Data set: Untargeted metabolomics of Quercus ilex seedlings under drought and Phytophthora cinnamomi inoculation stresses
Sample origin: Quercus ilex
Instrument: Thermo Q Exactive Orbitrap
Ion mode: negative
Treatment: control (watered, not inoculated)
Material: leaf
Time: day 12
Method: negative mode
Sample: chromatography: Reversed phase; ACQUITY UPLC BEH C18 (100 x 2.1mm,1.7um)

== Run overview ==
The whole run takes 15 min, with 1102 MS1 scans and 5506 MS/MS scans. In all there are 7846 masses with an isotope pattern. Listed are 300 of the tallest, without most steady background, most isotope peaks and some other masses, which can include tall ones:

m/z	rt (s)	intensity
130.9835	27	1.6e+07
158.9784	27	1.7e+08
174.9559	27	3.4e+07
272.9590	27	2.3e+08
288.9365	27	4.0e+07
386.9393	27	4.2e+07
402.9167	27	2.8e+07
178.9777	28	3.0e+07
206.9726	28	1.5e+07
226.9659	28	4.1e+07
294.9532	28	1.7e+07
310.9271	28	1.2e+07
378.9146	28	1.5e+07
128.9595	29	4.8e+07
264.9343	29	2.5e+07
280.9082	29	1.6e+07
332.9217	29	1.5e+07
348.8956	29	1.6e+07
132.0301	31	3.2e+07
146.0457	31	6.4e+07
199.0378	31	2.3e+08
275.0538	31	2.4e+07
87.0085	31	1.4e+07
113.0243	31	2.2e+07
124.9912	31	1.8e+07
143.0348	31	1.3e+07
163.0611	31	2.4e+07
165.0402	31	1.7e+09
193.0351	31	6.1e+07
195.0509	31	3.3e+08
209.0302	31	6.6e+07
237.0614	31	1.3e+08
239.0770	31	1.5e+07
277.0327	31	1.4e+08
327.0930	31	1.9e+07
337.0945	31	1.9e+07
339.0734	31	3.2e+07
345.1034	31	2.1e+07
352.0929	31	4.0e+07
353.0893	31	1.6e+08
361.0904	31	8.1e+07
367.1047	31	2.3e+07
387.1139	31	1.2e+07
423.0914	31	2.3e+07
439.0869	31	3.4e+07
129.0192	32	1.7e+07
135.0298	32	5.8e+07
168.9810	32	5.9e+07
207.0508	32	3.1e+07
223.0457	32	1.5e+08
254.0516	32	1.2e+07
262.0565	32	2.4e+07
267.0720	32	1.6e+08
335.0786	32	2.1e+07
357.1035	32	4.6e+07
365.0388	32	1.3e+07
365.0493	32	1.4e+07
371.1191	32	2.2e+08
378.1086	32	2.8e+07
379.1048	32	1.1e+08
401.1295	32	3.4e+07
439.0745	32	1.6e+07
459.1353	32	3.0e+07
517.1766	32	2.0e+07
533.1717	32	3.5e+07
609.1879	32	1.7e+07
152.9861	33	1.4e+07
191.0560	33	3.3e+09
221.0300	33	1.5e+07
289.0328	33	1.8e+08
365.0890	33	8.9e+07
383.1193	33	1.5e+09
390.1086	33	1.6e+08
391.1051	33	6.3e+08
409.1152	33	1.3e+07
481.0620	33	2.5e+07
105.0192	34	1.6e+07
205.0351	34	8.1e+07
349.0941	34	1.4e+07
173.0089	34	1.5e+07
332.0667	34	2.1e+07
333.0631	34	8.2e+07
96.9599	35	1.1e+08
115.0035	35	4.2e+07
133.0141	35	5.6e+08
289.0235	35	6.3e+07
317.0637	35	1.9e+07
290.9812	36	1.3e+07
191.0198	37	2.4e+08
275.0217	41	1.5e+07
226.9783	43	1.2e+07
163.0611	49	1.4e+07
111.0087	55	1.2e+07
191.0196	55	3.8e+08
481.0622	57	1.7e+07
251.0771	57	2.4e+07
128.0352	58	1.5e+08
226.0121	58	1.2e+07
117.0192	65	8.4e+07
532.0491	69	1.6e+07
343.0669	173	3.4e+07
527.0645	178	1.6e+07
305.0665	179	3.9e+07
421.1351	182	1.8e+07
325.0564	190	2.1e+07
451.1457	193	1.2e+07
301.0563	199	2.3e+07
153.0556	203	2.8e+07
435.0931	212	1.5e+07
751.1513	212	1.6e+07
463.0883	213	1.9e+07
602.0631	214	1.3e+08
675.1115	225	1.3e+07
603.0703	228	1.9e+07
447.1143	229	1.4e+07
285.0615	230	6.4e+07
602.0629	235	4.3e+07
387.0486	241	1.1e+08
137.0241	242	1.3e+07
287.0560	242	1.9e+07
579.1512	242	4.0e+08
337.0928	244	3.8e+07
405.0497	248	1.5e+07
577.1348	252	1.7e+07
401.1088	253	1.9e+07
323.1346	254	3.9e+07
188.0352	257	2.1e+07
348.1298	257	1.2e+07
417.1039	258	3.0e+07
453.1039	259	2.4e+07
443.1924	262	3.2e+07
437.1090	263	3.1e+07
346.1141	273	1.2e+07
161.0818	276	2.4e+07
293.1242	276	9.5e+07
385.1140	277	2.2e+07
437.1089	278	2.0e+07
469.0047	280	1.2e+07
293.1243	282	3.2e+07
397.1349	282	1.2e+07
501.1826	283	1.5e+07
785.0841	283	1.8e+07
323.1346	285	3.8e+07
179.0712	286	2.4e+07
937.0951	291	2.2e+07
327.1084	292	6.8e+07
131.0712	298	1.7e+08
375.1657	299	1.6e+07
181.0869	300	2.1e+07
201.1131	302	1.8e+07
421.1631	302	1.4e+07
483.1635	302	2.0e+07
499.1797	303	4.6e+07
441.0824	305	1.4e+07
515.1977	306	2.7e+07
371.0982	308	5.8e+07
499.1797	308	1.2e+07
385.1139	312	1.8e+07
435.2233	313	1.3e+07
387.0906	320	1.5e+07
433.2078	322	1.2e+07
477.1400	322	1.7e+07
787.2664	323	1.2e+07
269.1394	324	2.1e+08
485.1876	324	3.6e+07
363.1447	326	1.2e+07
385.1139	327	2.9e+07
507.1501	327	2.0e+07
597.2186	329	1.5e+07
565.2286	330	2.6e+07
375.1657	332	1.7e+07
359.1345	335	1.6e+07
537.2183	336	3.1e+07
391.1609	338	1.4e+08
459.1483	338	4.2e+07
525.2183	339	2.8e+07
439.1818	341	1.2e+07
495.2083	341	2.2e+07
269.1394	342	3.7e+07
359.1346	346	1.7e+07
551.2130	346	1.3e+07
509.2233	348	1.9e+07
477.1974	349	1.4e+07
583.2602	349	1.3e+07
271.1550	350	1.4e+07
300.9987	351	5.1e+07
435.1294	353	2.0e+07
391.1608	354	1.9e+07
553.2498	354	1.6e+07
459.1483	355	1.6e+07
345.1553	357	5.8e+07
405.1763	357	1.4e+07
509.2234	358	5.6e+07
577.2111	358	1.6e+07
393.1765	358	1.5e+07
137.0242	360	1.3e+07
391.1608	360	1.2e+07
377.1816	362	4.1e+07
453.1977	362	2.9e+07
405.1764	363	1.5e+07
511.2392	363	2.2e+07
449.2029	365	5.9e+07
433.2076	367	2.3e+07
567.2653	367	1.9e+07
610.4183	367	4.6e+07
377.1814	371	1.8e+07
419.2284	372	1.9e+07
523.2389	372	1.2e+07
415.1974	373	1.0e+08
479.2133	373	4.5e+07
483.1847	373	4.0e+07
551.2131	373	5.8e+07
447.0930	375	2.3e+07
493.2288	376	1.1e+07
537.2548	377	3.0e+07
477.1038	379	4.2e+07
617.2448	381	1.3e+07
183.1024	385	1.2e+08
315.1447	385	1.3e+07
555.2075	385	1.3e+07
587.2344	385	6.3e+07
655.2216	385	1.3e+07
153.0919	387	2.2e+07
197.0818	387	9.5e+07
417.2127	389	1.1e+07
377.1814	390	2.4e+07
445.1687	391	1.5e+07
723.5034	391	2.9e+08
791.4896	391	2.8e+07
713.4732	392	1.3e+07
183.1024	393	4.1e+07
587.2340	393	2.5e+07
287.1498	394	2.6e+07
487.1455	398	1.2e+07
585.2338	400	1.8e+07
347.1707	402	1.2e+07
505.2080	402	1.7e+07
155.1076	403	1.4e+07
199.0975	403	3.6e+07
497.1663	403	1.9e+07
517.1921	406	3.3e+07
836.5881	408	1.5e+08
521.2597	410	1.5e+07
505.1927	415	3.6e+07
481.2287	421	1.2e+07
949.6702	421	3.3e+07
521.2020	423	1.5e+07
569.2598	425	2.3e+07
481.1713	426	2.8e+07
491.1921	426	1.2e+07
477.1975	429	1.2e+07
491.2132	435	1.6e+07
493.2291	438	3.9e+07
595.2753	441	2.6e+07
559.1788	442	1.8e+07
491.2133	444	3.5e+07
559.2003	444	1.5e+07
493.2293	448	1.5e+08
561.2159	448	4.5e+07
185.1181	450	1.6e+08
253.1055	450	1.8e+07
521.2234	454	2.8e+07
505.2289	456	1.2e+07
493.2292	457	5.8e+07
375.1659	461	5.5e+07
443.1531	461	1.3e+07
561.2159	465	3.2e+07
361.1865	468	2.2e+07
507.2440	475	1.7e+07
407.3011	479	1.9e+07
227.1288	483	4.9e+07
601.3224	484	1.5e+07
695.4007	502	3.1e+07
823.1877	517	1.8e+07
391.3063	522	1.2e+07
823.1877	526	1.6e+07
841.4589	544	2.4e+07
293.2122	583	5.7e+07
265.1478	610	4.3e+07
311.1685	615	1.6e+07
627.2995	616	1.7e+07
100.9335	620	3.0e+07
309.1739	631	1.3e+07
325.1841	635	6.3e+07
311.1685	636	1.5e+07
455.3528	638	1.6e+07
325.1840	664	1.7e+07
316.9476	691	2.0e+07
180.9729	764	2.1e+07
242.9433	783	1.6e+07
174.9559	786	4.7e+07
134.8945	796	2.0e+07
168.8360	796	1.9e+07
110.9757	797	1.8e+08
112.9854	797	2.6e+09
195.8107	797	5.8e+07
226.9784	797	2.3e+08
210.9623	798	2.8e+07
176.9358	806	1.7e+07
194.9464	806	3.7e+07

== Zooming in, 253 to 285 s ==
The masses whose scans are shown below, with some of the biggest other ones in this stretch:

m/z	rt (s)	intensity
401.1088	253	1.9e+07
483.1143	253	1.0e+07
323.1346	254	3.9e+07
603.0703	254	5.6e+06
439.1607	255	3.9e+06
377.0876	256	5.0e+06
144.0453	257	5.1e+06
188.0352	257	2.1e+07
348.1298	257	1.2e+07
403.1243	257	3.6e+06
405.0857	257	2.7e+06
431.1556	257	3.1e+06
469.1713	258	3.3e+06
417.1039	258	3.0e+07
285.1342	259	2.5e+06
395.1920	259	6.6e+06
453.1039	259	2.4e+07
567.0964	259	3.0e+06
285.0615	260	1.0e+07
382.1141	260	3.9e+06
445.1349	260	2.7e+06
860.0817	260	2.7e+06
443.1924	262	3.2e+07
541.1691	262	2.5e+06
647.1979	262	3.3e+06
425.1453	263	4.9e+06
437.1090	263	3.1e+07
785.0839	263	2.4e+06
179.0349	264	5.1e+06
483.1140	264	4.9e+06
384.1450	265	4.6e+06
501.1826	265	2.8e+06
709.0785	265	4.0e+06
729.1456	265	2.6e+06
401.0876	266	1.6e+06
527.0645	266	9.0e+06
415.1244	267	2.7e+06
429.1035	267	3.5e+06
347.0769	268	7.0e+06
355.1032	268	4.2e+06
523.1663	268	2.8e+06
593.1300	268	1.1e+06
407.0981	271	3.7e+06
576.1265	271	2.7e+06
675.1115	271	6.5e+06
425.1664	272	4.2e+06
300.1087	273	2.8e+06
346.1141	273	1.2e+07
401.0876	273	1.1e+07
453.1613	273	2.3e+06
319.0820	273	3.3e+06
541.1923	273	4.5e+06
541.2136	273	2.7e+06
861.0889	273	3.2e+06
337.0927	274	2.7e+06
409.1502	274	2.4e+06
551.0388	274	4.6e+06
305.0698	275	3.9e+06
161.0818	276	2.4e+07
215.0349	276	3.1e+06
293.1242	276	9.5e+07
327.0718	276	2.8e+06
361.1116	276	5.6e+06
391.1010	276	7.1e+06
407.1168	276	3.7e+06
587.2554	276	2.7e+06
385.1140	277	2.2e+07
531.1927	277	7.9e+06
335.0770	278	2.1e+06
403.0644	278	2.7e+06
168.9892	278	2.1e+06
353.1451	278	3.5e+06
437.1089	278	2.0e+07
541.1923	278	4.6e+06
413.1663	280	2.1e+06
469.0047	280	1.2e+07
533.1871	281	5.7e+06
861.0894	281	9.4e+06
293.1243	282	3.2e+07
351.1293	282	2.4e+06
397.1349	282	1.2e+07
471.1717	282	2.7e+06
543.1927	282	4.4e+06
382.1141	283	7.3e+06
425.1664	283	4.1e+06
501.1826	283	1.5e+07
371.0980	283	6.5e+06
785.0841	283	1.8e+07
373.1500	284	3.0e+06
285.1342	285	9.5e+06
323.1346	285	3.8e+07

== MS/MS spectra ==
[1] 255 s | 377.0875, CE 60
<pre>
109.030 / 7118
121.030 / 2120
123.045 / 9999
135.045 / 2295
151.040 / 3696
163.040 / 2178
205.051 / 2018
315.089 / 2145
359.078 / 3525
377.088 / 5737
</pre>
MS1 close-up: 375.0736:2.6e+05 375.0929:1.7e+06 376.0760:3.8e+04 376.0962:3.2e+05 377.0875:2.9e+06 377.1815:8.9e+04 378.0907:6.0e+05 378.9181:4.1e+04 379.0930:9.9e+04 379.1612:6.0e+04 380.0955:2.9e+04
Ion formula C18H17O9-; adduct and structure open.
Fragment ions:
m/z 109.030 C6H5O2-
m/z 121.030 C7H5O2-
m/z 123.045 C7H7O2-
m/z 135.045 C8H7O2-
m/z 151.040 C8H7O3-
m/z 163.040 C9H7O3-
m/z 205.051 C11H9O4-
m/z 359.078 C18H15O8-
m/z 377.088 precursor

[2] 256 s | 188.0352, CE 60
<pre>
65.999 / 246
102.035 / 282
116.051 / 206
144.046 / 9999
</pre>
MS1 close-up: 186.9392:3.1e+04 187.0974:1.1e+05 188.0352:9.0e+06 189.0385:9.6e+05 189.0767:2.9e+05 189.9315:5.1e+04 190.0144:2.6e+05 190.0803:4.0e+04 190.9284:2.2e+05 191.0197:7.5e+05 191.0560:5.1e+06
C10H6NO3-; most likely C10H7NO3 as [M-H]-. No structure assigned.
Chance of each structure for C10H7NO3 [M-H]-:
Kynurenic acid, O=C(O)c1cc(=O)c2ccccc2[nH]1 (0.32)
5-phenyl-1,2-oxazole-4-carboxylic acid, O=C(O)c1cnoc1-c1ccccc1 (0.14)
5-phenyl-1,2-oxazole-3-carboxylic acid, O=C(O)c1cc(-c2ccccc2)on1 (0.05)
other (0.49)
Fragment ions:
m/z 144.046 C9H6NO-

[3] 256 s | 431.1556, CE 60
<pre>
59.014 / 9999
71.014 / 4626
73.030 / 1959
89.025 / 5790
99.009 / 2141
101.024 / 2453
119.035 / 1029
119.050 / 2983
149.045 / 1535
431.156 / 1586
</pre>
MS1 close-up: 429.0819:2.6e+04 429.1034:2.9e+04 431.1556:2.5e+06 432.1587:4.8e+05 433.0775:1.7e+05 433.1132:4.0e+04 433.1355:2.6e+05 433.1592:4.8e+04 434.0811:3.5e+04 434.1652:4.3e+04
Neutral formula C19H28O11 ([M-H]-); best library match osmanthuside H, SMILES OCC1(O)COC(OCC2OC(OCCc3ccc(O)cc3)C(O)C(O)C2O)C1O. The isomer Darendoside A (OCC1OC(OCCc2ccc(O)cc2)C(OC2OCC(O)(CO)C2O)C(O)C1O) fits about as well.
Fragment ions:
m/z 59.014 C2H3O2-
m/z 71.014 C3H3O2-
m/z 73.030 C3H5O2-
m/z 89.025 C3H5O3-
m/z 99.009 C4H3O3-
m/z 101.024 C4H5O3-
m/z 119.035 C4H7O4-
m/z 119.050 C8H7O-
m/z 149.045 C5H9O5-
m/z 431.156 precursor

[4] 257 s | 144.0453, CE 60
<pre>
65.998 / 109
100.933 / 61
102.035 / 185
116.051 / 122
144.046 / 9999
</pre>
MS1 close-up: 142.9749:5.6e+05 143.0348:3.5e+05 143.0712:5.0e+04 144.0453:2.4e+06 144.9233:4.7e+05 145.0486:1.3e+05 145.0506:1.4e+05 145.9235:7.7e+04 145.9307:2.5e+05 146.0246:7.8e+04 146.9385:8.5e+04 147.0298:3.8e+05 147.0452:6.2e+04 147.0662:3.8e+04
Comes out with scan 2, whose fragments include this mass, so it may be a piece broken off in the ion source. From this scan alone: C9H6NO-; most likely C9H7NO as [M-H]-. No structure assigned.
Chance of each structure for C9H7NO [M-H]-:
Benzoylacetonitrile, N#CCC(=O)c1ccccc1 (0.29)
4-Hydroxyquinoline, Oc1ccnc2ccccc12 (0.10)
other (0.61)
Fragment ions:
m/z 65.998 C3NO-
m/z 102.035 C7H4N-
m/z 116.051 C8H6N-
m/z 144.046 precursor

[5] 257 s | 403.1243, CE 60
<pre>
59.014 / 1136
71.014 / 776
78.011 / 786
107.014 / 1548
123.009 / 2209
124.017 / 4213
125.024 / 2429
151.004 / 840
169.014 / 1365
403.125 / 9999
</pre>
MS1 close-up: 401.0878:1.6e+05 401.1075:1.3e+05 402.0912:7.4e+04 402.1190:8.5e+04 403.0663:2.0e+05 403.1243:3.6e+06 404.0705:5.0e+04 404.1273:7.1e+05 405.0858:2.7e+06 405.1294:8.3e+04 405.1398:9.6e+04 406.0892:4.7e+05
Ion formula C17H23O11-; adduct and structure open.
Fragment ions:
m/z 59.014 C2H3O2-
m/z 71.014 C3H3O2-
m/z 124.017 C6H4O3-•
m/z 125.024 C6H5O3-
m/z 169.014 C7H5O5-
m/z 403.125 precursor

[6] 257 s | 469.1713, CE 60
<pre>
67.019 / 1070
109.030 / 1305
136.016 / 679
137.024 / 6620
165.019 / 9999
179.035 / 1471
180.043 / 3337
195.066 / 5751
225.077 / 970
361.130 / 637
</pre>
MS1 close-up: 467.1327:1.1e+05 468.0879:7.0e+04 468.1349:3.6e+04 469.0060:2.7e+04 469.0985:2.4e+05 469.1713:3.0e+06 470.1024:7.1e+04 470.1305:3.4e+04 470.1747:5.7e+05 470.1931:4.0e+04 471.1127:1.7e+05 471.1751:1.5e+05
C22H29O11-; most likely C22H30O11 as [M-H]-. No structure assigned.
Chance of each structure for C22H30O11 [M-H]-:
COc1cc(C(O)C(CO)Oc2c(OC)cc(C(O)C(O)CO)cc2OC)cc(OC)c1O (in silico) (0.19)
other (0.81)
Fragment ions:
m/z 67.019 C4H3O-
m/z 109.030 C6H5O2-
m/z 137.024 C7H5O3-
m/z 165.019 C8H5O4-
m/z 179.035 C9H7O4-
m/z 180.043 C9H8O4-•
m/z 195.066 C10H11O4-
m/z 225.077 C11H13O5-
m/z 361.130 C19H21O7-

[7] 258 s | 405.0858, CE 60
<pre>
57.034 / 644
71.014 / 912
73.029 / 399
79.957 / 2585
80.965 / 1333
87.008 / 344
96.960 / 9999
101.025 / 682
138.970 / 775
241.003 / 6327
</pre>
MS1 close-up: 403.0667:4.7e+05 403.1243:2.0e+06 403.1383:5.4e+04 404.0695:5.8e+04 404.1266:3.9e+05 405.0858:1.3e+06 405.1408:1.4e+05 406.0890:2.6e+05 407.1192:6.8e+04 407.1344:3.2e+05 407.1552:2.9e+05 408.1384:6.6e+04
C16H21O10S-; most likely C16H22O10S as [M-H]-. No structure assigned.
Fragment ions:
m/z 57.034 C3H5O-
m/z 71.014 C3H3O2-
m/z 80.965 HO3S-
m/z 96.960 HO4S-
m/z 101.025 C4H5O3-
m/z 138.970 C2H3O5S-
m/z 241.003 C6H9O8S-

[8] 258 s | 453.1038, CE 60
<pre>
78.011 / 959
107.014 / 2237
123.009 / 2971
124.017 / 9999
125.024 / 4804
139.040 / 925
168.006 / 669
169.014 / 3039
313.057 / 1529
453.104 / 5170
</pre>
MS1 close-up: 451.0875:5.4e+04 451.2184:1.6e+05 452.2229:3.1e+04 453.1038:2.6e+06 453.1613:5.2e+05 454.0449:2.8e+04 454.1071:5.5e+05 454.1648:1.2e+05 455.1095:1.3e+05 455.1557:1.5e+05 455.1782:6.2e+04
Ion formula C20H21O12-; adduct and structure open.
Fragment ions:
m/z 124.017 C6H4O3-•
m/z 125.024 C6H5O3-
m/z 139.040 C7H7O3-
m/z 169.014 C7H5O5-
m/z 313.057 C13H13O9-
m/z 453.104 precursor

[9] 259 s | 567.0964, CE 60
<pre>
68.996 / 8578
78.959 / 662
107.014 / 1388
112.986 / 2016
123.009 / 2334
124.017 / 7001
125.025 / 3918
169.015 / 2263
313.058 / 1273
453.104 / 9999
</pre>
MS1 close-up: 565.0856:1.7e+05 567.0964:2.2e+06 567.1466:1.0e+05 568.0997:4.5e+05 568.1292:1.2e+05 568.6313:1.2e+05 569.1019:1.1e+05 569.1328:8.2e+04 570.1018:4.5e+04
Ion formula C22H22F3O14-; adduct and structure open. Another ion of the same compound would help confirm this.
Fragment ions:
m/z 68.996 CF3-
m/z 112.986 C2F3O2-
m/z 124.017 C6H4O3-•
m/z 125.025 C6H5O3-

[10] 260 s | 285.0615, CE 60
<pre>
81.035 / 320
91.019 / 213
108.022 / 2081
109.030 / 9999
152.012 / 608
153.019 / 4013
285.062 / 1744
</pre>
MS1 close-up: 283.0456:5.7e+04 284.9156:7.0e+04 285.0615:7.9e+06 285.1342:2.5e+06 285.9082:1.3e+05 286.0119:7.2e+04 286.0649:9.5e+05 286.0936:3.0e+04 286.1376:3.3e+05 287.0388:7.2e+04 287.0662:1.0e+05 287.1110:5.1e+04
C12H13O8-; most likely C12H14O8 as [M-H]-. No structure assigned.
Chance of each structure for C12H14O8 [M-H]-:
O=C(O)c1ccc(OC2OCC(O)C(O)C2O)c(O)c1 (in silico) (0.14)
O=C(O)c1ccc(O)c(OC2OCC(O)C(O)C2O)c1 (0.10)
Dihydrobenzoic acid pentose, O=C(OC1OCC(O)C(O)C1O)c1ccc(O)c(O)c1 (0.08)
other (0.68)
Fragment ions:
m/z 108.022 C6H4O2-•
m/z 109.030 C6H5O2-
m/z 153.019 C7H5O4-
m/z 285.062 precursor

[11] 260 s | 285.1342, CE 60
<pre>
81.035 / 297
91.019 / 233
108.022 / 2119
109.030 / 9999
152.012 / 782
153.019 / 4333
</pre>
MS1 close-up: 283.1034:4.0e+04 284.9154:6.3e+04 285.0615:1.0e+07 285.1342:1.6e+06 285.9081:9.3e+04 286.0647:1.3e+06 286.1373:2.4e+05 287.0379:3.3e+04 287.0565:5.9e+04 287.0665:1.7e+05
Ion formula C14H21O6-; adduct and structure open.
Fragment ions:
m/z 108.022 C6H4O2-•
m/z 109.030 C6H5O2-
m/z 153.019 C7H5O4-

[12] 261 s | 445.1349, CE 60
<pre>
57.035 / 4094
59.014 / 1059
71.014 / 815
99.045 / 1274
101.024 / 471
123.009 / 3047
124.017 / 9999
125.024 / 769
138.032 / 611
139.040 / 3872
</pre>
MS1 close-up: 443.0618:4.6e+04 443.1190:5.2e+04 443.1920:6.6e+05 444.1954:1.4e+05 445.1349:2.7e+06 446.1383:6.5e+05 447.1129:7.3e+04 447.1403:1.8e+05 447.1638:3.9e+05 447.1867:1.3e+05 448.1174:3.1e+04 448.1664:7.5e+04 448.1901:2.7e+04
Ion formula C19H25O12-; adduct and structure open.
Fragment ions:
m/z 57.035 C3H5O-
m/z 59.014 C2H3O2-
m/z 71.014 C3H3O2-
m/z 99.045 C5H7O2-
m/z 101.024 C4H5O3-
m/z 124.017 C6H4O3-•
m/z 125.024 C6H5O3-
m/z 139.040 C7H7O3-

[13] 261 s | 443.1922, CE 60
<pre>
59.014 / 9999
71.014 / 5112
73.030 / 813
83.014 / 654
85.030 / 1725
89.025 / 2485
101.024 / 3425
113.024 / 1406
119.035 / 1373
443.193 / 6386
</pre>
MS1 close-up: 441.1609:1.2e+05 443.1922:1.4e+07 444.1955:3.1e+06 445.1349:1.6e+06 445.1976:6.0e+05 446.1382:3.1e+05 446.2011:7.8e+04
Ion formula C21H31O10-; adduct and structure open.
Fragment ions:
m/z 59.014 C2H3O2-
m/z 71.014 C3H3O2-
m/z 73.030 C3H5O2-
m/z 83.014 C4H3O2-
m/z 85.030 C4H5O2-
m/z 89.025 C3H5O3-
m/z 101.024 C4H5O3-
m/z 113.024 C5H5O3-
m/z 119.035 C4H7O4-
m/z 443.193 precursor

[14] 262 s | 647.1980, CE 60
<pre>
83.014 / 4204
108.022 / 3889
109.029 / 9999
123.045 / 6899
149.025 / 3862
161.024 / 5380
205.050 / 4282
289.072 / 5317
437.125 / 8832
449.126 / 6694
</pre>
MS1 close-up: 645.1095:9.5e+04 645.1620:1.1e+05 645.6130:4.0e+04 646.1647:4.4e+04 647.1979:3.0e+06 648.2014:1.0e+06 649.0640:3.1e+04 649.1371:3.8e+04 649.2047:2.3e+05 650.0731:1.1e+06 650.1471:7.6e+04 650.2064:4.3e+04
C31H35O15-; most likely C31H36O15 as [M-H]-. No structure assigned.
Fragment ions:
m/z 83.014 C4H3O2-
m/z 108.022 C6H4O2-•
m/z 109.029 C6H5O2-
m/z 123.045 C7H7O2-
m/z 149.025 C8H5O3-
m/z 161.024 C9H5O3-
m/z 205.050 C11H9O4-
m/z 289.072 C15H13O6-
m/z 437.125 C24H21O8-

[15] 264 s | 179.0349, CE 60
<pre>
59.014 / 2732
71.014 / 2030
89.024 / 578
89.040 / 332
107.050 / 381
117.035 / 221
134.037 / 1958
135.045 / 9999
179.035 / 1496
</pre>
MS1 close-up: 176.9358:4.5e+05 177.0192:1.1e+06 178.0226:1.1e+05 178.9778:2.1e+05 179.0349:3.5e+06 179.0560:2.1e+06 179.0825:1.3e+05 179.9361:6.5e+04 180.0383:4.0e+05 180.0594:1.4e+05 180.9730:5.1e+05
Ion formula C9H7O4-; adduct and structure open. May be an in-source fragment.
Fragment ions:
m/z 59.014 C2H3O2-
m/z 71.014 C3H3O2-
m/z 134.037 C8H6O2-•
m/z 135.045 C8H7O2-
m/z 179.035 precursor

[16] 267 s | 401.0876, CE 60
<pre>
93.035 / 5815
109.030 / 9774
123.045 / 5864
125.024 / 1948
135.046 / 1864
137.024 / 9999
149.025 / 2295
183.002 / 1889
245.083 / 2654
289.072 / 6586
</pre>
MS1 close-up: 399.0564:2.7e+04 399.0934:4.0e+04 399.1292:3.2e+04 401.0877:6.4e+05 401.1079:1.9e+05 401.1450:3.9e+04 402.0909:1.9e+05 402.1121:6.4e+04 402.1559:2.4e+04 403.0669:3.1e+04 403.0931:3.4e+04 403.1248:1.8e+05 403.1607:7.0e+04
C20H17O9-; most likely C20H18O9 as [M-H]-. No structure assigned. Class: Flavonoids.
Fragment ions:
m/z 93.035 C6H5O-
m/z 109.030 C6H5O2-
m/z 123.045 C7H7O2-
m/z 125.024 C6H5O3-
m/z 135.046 C8H7O2-
m/z 137.024 C7H5O3-
m/z 149.025 C8H5O3-
m/z 289.072 C15H13O6-

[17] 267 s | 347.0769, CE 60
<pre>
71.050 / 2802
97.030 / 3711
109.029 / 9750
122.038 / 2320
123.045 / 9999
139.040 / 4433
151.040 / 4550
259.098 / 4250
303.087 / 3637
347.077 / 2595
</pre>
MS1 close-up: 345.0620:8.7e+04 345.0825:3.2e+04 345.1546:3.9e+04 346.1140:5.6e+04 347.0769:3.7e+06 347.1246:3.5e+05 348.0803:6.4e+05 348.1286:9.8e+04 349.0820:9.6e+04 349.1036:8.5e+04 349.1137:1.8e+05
Ion formula C17H15O8-; adduct and structure open. Class: Flavonoids.
Fragment ions:
m/z 71.050 C4H7O-
m/z 97.030 C5H5O2-
m/z 109.029 C6H5O2-
m/z 122.038 C7H6O2-•
m/z 123.045 C7H7O2-
m/z 139.040 C7H7O3-
m/z 151.040 C8H7O3-
m/z 259.098 C15H15O4-
m/z 303.087 C16H15O6-
m/z 347.077 precursor

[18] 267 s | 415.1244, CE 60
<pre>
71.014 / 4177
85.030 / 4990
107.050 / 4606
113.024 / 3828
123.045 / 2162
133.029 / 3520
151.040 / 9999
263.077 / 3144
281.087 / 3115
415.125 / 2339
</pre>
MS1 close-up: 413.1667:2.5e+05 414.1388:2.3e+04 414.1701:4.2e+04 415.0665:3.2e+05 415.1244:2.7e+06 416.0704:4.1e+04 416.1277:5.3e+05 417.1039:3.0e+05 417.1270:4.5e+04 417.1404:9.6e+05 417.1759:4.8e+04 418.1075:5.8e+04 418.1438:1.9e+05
Ion formula C18H23O11-; adduct and structure open.
Fragment ions:
m/z 71.014 C3H3O2-
m/z 85.030 C4H5O2-
m/z 107.050 C7H7O-
m/z 113.024 C5H5O3-
m/z 123.045 C7H7O2-
m/z 133.029 C8H5O2-
m/z 151.040 C8H7O3-
m/z 263.077 C10H15O8-
m/z 415.125 precursor

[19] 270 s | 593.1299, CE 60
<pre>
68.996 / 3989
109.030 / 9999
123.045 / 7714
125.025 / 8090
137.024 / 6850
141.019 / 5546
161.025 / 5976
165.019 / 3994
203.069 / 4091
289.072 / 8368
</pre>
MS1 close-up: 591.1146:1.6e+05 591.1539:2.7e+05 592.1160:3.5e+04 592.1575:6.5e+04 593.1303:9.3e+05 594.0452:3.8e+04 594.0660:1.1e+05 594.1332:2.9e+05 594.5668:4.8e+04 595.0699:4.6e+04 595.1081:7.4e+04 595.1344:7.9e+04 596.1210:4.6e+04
Best ion formula, uncertain: C30H25O13-.
Chance of each structure for C30H26O13 [M-H]-:
Procyanidin, Oc1cc(O)c2c(c1)OC(c1ccc(O)c(O)c1)C(OC1(c3ccc(O)c(O)c3)Oc3cc(O)cc(O)c3C(O)C1O)C2 (0.11)
other (0.89)
Fragment ions:
m/z 109.030 C6H5O2-
m/z 123.045 C7H7O2-
m/z 125.025 C6H5O3-
m/z 137.024 C7H5O3-
m/z 141.019 C6H5O4-
m/z 161.025 C9H5O3-
m/z 165.019 C8H5O4-
m/z 289.072 C15H13O6-

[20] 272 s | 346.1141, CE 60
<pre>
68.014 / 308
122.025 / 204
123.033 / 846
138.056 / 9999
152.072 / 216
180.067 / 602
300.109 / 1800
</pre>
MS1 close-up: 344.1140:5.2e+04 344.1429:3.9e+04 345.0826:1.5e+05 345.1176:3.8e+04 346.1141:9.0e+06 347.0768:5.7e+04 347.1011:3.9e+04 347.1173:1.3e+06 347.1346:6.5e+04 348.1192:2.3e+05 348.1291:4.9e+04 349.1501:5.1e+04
Ion formula C14H20NO9-; adduct and structure open.
Fragment ions:
m/z 138.056 C7H8NO2-
m/z 180.067 C9H10NO3-
m/z 300.109 C13H18NO7-

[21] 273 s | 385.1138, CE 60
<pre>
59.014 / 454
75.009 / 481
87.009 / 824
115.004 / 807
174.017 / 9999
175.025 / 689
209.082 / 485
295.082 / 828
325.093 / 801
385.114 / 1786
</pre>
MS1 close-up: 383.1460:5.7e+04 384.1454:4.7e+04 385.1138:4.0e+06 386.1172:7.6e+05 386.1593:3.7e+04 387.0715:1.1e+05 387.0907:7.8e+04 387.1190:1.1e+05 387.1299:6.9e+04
C17H21O10-; most likely C17H22O10 as [M-H]-. No structure assigned.
Fragment ions:
m/z 59.014 C2H3O2-
m/z 75.009 C2H3O3-
m/z 87.009 C3H3O3-
m/z 115.004 C4H3O4-
m/z 174.017 C6H6O6-•
m/z 175.025 C6H7O6-
m/z 209.082 C11H13O4-
m/z 295.082 C14H15O7-
m/z 325.093 C15H17O8-
m/z 385.114 precursor

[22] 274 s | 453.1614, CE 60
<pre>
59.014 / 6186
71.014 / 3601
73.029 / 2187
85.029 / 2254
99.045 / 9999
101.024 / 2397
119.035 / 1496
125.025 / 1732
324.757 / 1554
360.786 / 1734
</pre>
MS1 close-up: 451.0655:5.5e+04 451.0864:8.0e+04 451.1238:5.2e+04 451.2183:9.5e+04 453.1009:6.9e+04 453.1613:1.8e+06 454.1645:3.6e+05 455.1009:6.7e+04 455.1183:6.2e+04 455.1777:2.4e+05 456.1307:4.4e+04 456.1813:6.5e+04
Ion formula C18H29O13-; adduct and structure open.
Fragment ions:
m/z 59.014 C2H3O2-
m/z 71.014 C3H3O2-
m/z 73.029 C3H5O2-
m/z 85.029 C4H5O2-
m/z 99.045 C5H7O2-
m/z 101.024 C4H5O3-
m/z 119.035 C4H7O4-
m/z 125.025 C6H5O3-

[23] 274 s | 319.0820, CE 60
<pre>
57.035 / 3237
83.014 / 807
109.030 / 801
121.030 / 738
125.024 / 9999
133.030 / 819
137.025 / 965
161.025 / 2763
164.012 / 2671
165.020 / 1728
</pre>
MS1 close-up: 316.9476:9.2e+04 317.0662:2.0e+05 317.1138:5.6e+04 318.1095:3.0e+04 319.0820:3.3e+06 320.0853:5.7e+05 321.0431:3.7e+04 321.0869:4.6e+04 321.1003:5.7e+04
C16H15O7-; most likely C16H16O7 as [M-H]-. No structure assigned.
Chance of each structure for C16H16O7 [M-H]-:
COC1(O)Cc2c(O)cc(O)cc2OC1c1ccc(O)c(O)c1 (0.19)
COC1(c2ccc(O)c(O)c2)Oc2cc(O)cc(O)c2CC1O (0.17)
COC1(O)c2ccc(O)cc2OC(c2ccc(O)c(O)c2)C1O (0.04)
other (0.60)
Fragment ions:
m/z 57.035 C3H5O-
m/z 83.014 C4H3O2-
m/z 109.030 C6H5O2-
m/z 121.030 C7H5O2-
m/z 125.024 C6H5O3-
m/z 133.030 C8H5O2-
m/z 137.025 C7H5O3-
m/z 161.025 C9H5O3-
m/z 165.020 C8H5O4-

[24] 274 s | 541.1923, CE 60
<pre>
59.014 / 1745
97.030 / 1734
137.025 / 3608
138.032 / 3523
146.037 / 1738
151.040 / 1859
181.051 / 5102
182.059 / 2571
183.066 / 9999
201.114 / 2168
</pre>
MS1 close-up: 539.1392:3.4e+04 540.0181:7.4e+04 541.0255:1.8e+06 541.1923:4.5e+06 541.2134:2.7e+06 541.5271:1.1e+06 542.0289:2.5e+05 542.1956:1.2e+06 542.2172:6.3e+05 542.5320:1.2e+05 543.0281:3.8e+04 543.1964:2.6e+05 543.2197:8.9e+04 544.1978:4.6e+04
Ion formula C25H33O13-; adduct and structure open.
Fragment ions:
m/z 59.014 C2H3O2-
m/z 97.030 C5H5O2-
m/z 137.025 C7H5O3-
m/z 138.032 C7H6O3-•
m/z 146.037 C9H6O2-•
m/z 151.040 C8H7O3-
m/z 181.051 C9H9O4-
m/z 182.059 C9H10O4-•
m/z 183.066 C9H11O4-
m/z 201.114 C10H17O4-

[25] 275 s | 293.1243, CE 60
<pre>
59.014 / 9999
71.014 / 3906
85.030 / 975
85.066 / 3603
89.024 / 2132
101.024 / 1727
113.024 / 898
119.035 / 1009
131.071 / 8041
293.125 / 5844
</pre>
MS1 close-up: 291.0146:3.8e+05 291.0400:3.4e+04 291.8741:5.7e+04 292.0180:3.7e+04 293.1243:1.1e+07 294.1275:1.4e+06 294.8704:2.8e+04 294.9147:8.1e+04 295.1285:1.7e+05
Ion formula C12H21O8-; adduct and structure open.
Fragment ions:
m/z 59.014 C2H3O2-
m/z 71.014 C3H3O2-
m/z 85.030 C4H5O2-
m/z 85.066 C5H9O-
m/z 89.024 C3H5O3-
m/z 101.024 C4H5O3-
m/z 113.024 C5H5O3-
m/z 119.035 C4H7O4-
m/z 131.071 C6H11O3-
m/z 293.125 precursor

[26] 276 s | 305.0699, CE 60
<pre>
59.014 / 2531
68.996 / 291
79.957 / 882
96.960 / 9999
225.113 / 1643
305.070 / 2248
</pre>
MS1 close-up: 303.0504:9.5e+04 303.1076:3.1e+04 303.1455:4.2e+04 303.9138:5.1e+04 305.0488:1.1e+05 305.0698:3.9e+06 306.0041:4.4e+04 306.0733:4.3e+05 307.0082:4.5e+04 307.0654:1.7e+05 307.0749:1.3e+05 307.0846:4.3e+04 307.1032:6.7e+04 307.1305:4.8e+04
C12H17O7S-; most likely C12H18O7S as [M-H]-. No structure assigned.
Fragment ions:
m/z 59.014 C2H3O2-
m/z 96.960 HO4S-
m/z 225.113 C12H17O4-
m/z 305.070 precursor

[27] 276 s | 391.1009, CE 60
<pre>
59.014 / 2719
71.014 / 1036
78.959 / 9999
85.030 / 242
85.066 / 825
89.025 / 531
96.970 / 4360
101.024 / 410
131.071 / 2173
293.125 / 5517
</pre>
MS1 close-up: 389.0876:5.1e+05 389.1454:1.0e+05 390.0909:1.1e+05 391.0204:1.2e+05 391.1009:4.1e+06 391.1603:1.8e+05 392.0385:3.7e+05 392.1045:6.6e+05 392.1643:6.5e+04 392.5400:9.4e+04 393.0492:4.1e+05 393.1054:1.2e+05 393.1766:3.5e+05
Best ion formula, uncertain: C12H24O12P-.
Fragment ions:
m/z 59.014 C2H3O2-
m/z 71.014 C3H3O2-
m/z 78.959 O3P-
m/z 85.066 C5H9O-
m/z 89.025 C3H5O3-
m/z 96.970 H2O4P-
m/z 101.024 C4H5O3-
m/z 131.071 C6H11O3-
m/z 293.125 C12H21O8-

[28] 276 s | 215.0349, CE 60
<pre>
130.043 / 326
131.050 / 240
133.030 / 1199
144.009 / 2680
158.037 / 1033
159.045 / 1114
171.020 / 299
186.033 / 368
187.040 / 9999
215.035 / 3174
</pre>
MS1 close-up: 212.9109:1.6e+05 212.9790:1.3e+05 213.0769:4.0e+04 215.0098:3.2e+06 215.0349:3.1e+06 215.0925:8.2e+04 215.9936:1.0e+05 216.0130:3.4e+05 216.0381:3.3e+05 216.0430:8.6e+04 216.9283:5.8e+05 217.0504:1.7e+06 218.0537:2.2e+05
C12H7O4-; most likely C12H8O4 as [M-H]-. No structure assigned.
Chance of each structure for C12H8O4 [M-H]-:
2-(2,5-dihydroxyphenyl)cyclohexa-2,5-diene-1,4-dione, O=C1C=CC(=O)C(c2cc(O)ccc2O)=C1 (0.25)
O=C1C=CC(=O)C(c2cccc(O)c2O)=C1 (in silico) (0.06)
dibenzofuran-1,2,8-triol, Oc1ccc2oc3ccc(O)c(O)c3c2c1 (0.04)
O=C1C=CC(=O)C(c2ccc(O)c(O)c2)=C1 (in silico) (0.04)
other (0.61)
Fragment ions:
m/z 133.030 C8H5O2-
m/z 158.037 C10H6O2-•
m/z 159.045 C10H7O2-
m/z 187.040 C11H7O3-
m/z 215.035 precursor

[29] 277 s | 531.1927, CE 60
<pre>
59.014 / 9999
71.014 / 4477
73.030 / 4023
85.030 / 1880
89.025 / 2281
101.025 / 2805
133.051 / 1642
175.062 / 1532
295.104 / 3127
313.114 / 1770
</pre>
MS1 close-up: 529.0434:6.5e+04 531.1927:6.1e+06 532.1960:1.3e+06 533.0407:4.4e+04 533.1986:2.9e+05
Ion formula C20H35O16-; adduct and structure open.
Fragment ions:
m/z 59.014 C2H3O2-
m/z 71.014 C3H3O2-
m/z 73.030 C3H5O2-
m/z 85.030 C4H5O2-
m/z 89.025 C3H5O3-
m/z 101.025 C4H5O3-
m/z 133.051 C5H9O4-
m/z 175.062 C7H11O5-
m/z 295.104 C11H19O9-
m/z 313.114 C11H21O10-

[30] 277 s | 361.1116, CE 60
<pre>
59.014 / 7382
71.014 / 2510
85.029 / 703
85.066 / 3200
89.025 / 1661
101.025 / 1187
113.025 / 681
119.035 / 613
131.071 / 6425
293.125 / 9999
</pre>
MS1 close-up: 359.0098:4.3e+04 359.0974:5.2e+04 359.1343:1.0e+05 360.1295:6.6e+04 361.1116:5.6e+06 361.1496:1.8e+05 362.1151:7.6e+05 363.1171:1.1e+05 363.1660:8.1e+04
Comes out with scan 25, and together they fit one molecule, C12H22O8, as [M-H]- there and [M-H+HCOONa]- here. The ion is then C13H22NaO10-.
Fragment ions:
m/z 59.014 C2H3O2-
m/z 71.014 C3H3O2-
m/z 85.029 C4H5O2-
m/z 85.066 C5H9O-
m/z 89.025 C3H5O3-
m/z 101.025 C4H5O3-
m/z 113.025 C5H5O3-
m/z 119.035 C4H7O4-
m/z 131.071 C6H11O3-
m/z 293.125 C12H21O8-

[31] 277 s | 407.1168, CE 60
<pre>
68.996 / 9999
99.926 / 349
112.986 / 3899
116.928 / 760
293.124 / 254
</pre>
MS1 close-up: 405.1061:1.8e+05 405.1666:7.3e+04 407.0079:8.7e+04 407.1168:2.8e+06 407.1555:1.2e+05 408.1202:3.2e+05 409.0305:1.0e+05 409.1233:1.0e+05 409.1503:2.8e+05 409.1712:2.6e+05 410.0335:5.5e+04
Comes out with scan 30, and together they fit one molecule, C12H22O8, as [M-H+HCOONa]- there and [M+CF3COO]- here. The ion is then C14H22F3O10-.
Fragment ions:
m/z 68.996 CF3-
m/z 112.986 C2F3O2-

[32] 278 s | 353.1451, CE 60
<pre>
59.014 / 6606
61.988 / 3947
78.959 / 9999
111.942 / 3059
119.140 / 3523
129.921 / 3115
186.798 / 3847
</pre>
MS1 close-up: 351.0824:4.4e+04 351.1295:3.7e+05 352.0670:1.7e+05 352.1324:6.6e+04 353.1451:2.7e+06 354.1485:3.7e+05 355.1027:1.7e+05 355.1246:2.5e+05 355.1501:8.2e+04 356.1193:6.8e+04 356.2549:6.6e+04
Best ion formula, uncertain: C14H25O10-. Another ion of the same compound would help confirm this. Much of the strong signal is not assigned to this ion.

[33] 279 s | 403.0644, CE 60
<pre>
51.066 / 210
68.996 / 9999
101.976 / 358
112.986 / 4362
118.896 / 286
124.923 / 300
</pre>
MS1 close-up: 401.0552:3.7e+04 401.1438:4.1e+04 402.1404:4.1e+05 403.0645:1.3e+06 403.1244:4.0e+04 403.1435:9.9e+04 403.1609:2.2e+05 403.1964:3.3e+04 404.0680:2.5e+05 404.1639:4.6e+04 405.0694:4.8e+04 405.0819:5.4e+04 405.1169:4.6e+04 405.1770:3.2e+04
Best ion formula, uncertain: C17H16NaO10-. Another ion of the same compound would help confirm this.
Fragment ions:
m/z 68.996 CH2NaO2-
m/z 112.986 C2H2NaO4-

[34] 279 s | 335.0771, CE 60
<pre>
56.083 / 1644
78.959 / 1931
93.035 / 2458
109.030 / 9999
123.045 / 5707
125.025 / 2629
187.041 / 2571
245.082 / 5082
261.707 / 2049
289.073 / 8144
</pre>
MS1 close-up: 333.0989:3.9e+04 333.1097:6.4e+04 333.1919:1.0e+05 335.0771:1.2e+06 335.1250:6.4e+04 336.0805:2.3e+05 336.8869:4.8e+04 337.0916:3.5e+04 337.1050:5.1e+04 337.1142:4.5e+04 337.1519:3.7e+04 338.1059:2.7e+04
Ion formula C16H15O8-; adduct and structure open. Class: Flavonoids.
Fragment ions:
m/z 93.035 C6H5O-
m/z 109.030 C6H5O2-
m/z 123.045 C7H7O2-
m/z 125.025 C6H5O3-
m/z 245.082 C14H13O4-

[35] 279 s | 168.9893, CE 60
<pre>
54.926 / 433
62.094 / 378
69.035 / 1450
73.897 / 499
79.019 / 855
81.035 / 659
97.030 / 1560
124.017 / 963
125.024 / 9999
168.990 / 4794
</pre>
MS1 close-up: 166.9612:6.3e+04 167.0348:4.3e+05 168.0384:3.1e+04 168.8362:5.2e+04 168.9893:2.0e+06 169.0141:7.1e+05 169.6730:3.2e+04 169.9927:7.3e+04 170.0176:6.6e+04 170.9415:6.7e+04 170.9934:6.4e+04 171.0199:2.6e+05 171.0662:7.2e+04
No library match. Formula: undetermined.

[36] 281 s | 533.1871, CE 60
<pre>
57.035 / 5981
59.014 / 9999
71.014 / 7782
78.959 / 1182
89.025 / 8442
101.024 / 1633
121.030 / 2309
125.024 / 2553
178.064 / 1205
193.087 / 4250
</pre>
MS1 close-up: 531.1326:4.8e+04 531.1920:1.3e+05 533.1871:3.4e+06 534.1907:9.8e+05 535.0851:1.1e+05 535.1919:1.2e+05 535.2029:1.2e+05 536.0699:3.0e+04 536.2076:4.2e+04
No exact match. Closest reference: 2-(4-Hydroxy-3-methoxyphenoxy)-6-[(3,4,5-trihydroxyoxan-2-yl)oxymethyl]oxane-3,4,5-triol, COc1cc(OC2OC(COC3OCC(O)C(O)C3O)C(O)C(O)C2O)ccc1O ([M+HCOO]- 479.1406), shifted by +54.0470 (+C4H6). Ion C23H33O14-, neutral C22H32O12. The link is tentative.
Fragment ions:
m/z 57.035 C3H5O-
m/z 59.014 C2H3O2-
m/z 71.014 C3H3O2-
m/z 89.025 C3H5O3-
m/z 101.024 C4H5O3-
m/z 125.024 C6H5O3-
m/z 178.064 C10H10O3-•
m/z 193.087 C11H13O3-

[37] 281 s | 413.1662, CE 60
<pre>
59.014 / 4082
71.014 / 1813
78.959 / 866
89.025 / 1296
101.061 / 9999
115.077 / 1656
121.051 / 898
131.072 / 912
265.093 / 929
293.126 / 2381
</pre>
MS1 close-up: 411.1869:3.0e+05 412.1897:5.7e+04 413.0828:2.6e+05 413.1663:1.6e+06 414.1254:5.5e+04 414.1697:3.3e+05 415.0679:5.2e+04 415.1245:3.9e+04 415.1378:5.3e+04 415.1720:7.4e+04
Best ion formula, uncertain: C16H29O12-.
Fragment ions:
m/z 59.014 C2H3O2-
m/z 71.014 C3H3O2-
m/z 89.025 C3H5O3-
m/z 101.061 C5H9O2-
m/z 115.077 C6H11O2-
m/z 121.051 C4H9O4-
m/z 131.072 C6H11O3-
m/z 265.093 C10H17O8-

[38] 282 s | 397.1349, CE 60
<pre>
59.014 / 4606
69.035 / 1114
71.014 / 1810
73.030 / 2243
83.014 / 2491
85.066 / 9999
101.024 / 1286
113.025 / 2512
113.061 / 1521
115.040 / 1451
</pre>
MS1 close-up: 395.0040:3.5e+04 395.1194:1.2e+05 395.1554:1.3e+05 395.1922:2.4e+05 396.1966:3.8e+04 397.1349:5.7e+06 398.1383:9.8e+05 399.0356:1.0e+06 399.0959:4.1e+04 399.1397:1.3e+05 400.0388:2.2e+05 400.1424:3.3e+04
Ion formula C15H25O12-; adduct and structure open.
Fragment ions:
m/z 59.014 C2H3O2-
m/z 69.035 C4H5O-
m/z 71.014 C3H3O2-
m/z 73.030 C3H5O2-
m/z 83.014 C4H3O2-
m/z 85.066 C5H9O-
m/z 101.024 C4H5O3-
m/z 113.025 C5H5O3-
m/z 113.061 C6H9O2-
m/z 115.040 C5H7O3-

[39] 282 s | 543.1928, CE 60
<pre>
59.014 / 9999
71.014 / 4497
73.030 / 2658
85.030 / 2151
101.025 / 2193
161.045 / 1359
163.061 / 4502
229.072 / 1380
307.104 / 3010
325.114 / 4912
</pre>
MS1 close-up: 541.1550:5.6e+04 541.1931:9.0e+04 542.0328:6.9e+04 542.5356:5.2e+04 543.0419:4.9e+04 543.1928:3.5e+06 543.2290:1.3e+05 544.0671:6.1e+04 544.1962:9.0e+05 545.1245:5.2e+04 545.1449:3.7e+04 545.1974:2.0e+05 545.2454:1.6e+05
Ion formula C21H35O16-; adduct and structure open.
Fragment ions:
m/z 59.014 C2H3O2-
m/z 71.014 C3H3O2-
m/z 73.030 C3H5O2-
m/z 85.030 C4H5O2-
m/z 101.025 C4H5O3-
m/z 161.045 C6H9O5-
m/z 163.061 C6H11O5-
m/z 229.072 C10H13O6-
m/z 307.104 C12H19O9-
m/z 325.114 C12H21O10-

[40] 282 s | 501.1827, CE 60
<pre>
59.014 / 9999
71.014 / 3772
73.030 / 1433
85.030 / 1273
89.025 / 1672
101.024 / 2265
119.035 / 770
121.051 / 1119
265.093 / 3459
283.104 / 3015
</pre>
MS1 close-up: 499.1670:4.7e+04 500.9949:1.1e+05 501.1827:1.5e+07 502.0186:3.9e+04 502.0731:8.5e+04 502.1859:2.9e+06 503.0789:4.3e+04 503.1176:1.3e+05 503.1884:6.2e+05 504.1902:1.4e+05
Ion formula C19H33O15-; adduct and structure open.
Fragment ions:
m/z 59.014 C2H3O2-
m/z 71.014 C3H3O2-
m/z 73.030 C3H5O2-
m/z 85.030 C4H5O2-
m/z 89.025 C3H5O3-
m/z 101.024 C4H5O3-
m/z 119.035 C4H7O4-
m/z 121.051 C4H9O4-
m/z 265.093 C10H17O8-
m/z 283.104 C10H19O9-

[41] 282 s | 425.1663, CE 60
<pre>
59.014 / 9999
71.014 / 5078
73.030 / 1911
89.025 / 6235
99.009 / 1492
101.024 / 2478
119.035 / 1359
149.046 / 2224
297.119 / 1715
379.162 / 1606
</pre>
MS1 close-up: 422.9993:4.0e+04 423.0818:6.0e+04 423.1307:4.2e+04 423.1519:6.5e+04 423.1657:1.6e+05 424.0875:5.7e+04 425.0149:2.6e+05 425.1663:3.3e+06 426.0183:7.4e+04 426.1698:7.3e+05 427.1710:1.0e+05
Ion formula C17H29O12-; adduct and structure open.
Fragment ions:
m/z 59.014 C2H3O2-
m/z 71.014 C3H3O2-
m/z 73.030 C3H5O2-
m/z 89.025 C3H5O3-
m/z 99.009 C4H3O3-
m/z 101.024 C4H5O3-
m/z 119.035 C4H7O4-
m/z 149.046 C5H9O5-
m/z 297.119 C11H21O9-
m/z 379.162 C16H27O10-

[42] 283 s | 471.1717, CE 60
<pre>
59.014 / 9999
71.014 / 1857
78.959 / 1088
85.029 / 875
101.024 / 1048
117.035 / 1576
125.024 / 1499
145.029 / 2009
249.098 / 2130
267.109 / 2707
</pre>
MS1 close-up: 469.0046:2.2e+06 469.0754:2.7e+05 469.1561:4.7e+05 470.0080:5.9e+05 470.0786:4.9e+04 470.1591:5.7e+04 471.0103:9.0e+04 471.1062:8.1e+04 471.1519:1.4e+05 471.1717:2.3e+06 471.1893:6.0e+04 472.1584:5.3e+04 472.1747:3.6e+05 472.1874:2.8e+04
Ion formula C18H31O14-; adduct and structure open. Another ion of the same compound would help confirm this.
Fragment ions:
m/z 59.014 C2H3O2-
m/z 71.014 C3H3O2-
m/z 85.029 C4H5O2-
m/z 101.024 C4H5O3-
m/z 117.035 C8H5O-
m/z 125.024 C6H5O3-
m/z 145.029 C9H5O2-
m/z 249.098 C10H17O7-
m/z 267.109 C10H19O8-

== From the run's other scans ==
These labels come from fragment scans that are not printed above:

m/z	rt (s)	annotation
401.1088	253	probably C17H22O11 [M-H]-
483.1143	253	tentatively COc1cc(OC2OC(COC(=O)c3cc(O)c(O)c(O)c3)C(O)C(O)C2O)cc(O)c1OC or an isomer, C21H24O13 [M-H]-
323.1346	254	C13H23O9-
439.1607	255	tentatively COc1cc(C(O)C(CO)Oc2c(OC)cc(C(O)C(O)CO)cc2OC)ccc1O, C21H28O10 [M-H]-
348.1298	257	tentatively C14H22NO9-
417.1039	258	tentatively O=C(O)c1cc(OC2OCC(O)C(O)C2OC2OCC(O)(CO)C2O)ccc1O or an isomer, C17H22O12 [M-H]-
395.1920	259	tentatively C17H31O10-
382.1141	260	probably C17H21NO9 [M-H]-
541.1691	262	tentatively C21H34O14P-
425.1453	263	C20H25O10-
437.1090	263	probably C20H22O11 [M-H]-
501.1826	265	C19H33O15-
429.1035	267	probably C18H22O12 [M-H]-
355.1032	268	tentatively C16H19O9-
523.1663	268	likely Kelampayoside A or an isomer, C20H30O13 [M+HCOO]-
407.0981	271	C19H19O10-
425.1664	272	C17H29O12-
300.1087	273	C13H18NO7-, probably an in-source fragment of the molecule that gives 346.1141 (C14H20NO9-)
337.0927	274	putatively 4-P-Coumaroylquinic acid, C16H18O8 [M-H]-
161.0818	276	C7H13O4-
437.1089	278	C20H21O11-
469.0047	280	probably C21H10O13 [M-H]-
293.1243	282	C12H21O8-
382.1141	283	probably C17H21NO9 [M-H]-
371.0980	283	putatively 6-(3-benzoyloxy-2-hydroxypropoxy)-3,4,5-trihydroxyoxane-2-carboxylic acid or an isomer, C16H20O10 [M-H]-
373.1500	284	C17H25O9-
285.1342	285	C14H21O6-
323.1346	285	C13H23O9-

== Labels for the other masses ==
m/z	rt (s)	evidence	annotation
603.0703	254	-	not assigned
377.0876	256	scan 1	C18H17O9-
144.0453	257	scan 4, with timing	C9H6NO-, probably an in-source fragment of the molecule that gives 188.0352 (C10H7NO3)
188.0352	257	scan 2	probably C10H7NO3 [M-H]-
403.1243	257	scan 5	C17H23O11-
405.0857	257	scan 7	probably C16H22O10S [M-H]-
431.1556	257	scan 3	putatively osmanthuside H or an isomer, C19H28O11 [M-H]-
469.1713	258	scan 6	probably C22H30O11 [M-H]-
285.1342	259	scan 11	C14H21O6-
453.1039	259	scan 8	C20H21O12-
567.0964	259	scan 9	probably C22H22F3O14-
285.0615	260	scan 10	probably C12H14O8 [M-H]-
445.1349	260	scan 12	C19H25O12-
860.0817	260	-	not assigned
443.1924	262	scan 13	C21H31O10-
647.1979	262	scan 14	probably C31H36O15 [M-H]-
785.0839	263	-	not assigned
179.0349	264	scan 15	C9H7O4-
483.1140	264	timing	probably [M+HCOO]- of the molecule that gives 437.1090 (C20H22O11)
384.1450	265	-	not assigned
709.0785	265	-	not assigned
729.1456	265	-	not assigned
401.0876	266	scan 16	probably C20H18O9 [M-H]-
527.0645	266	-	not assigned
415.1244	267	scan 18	C18H23O11-
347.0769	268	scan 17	C17H15O8-
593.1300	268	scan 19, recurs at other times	tentatively C30H25O13- (perhaps background, or a peak's tail)
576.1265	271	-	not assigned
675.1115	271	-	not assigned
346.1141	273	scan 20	C14H20NO9-
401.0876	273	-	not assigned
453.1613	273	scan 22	C18H29O13-
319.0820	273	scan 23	probably C16H16O7 [M-H]-
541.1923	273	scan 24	C25H33O13-
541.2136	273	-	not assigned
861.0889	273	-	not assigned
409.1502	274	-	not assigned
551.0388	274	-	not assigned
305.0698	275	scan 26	probably C12H18O7S [M-H]-
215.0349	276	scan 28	probably C12H8O4 [M-H]-
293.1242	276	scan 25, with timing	probably [M-H]- of the molecule that gives 361.1116 (C12H22O8)
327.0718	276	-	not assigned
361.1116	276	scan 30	probably C12H22O8 [M-H+HCOONa]-
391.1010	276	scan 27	tentatively C12H24O12P-
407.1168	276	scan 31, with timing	probably [M+CF3COO]- of the molecule that gives 361.1116 (C12H22O8)
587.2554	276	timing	probably [2M-H]- of the molecule that gives 361.1116 (C12H22O8)
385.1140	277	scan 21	probably C17H22O10 [M-H]-
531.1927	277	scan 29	C20H35O16-
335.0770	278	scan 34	C16H15O8-
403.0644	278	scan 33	tentatively C17H16NaO10-
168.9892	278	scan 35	not assigned
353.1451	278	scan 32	tentatively C14H25O10- (the spectrum may be mixed)
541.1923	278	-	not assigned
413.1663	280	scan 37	tentatively C16H29O12-
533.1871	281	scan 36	probably C22H32O12 [M+HCOO]-
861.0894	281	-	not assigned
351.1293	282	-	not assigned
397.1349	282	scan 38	C15H25O12-
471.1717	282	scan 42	probably C18H31O14-
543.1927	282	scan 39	C21H35O16-
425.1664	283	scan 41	C17H29O12-
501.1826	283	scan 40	C19H33O15-
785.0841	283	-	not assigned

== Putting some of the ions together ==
- At 257 s, 2 masses probably come from one molecule, C10H7NO3: 188.0352 [M-H]- and 144.0453 fragment.
- At 263 s, 2 masses probably come from one molecule, C20H22O11: 437.1090 [M-H]- and 483.1140 [M+HCOO]-.
- At 276 s, 4 masses probably come from one molecule, C12H22O8: 361.1116 [M-H+HCOONa]-, 293.1242 [M-H]-, 407.1168 [M+CF3COO]- and 587.2554 [2M-H]-.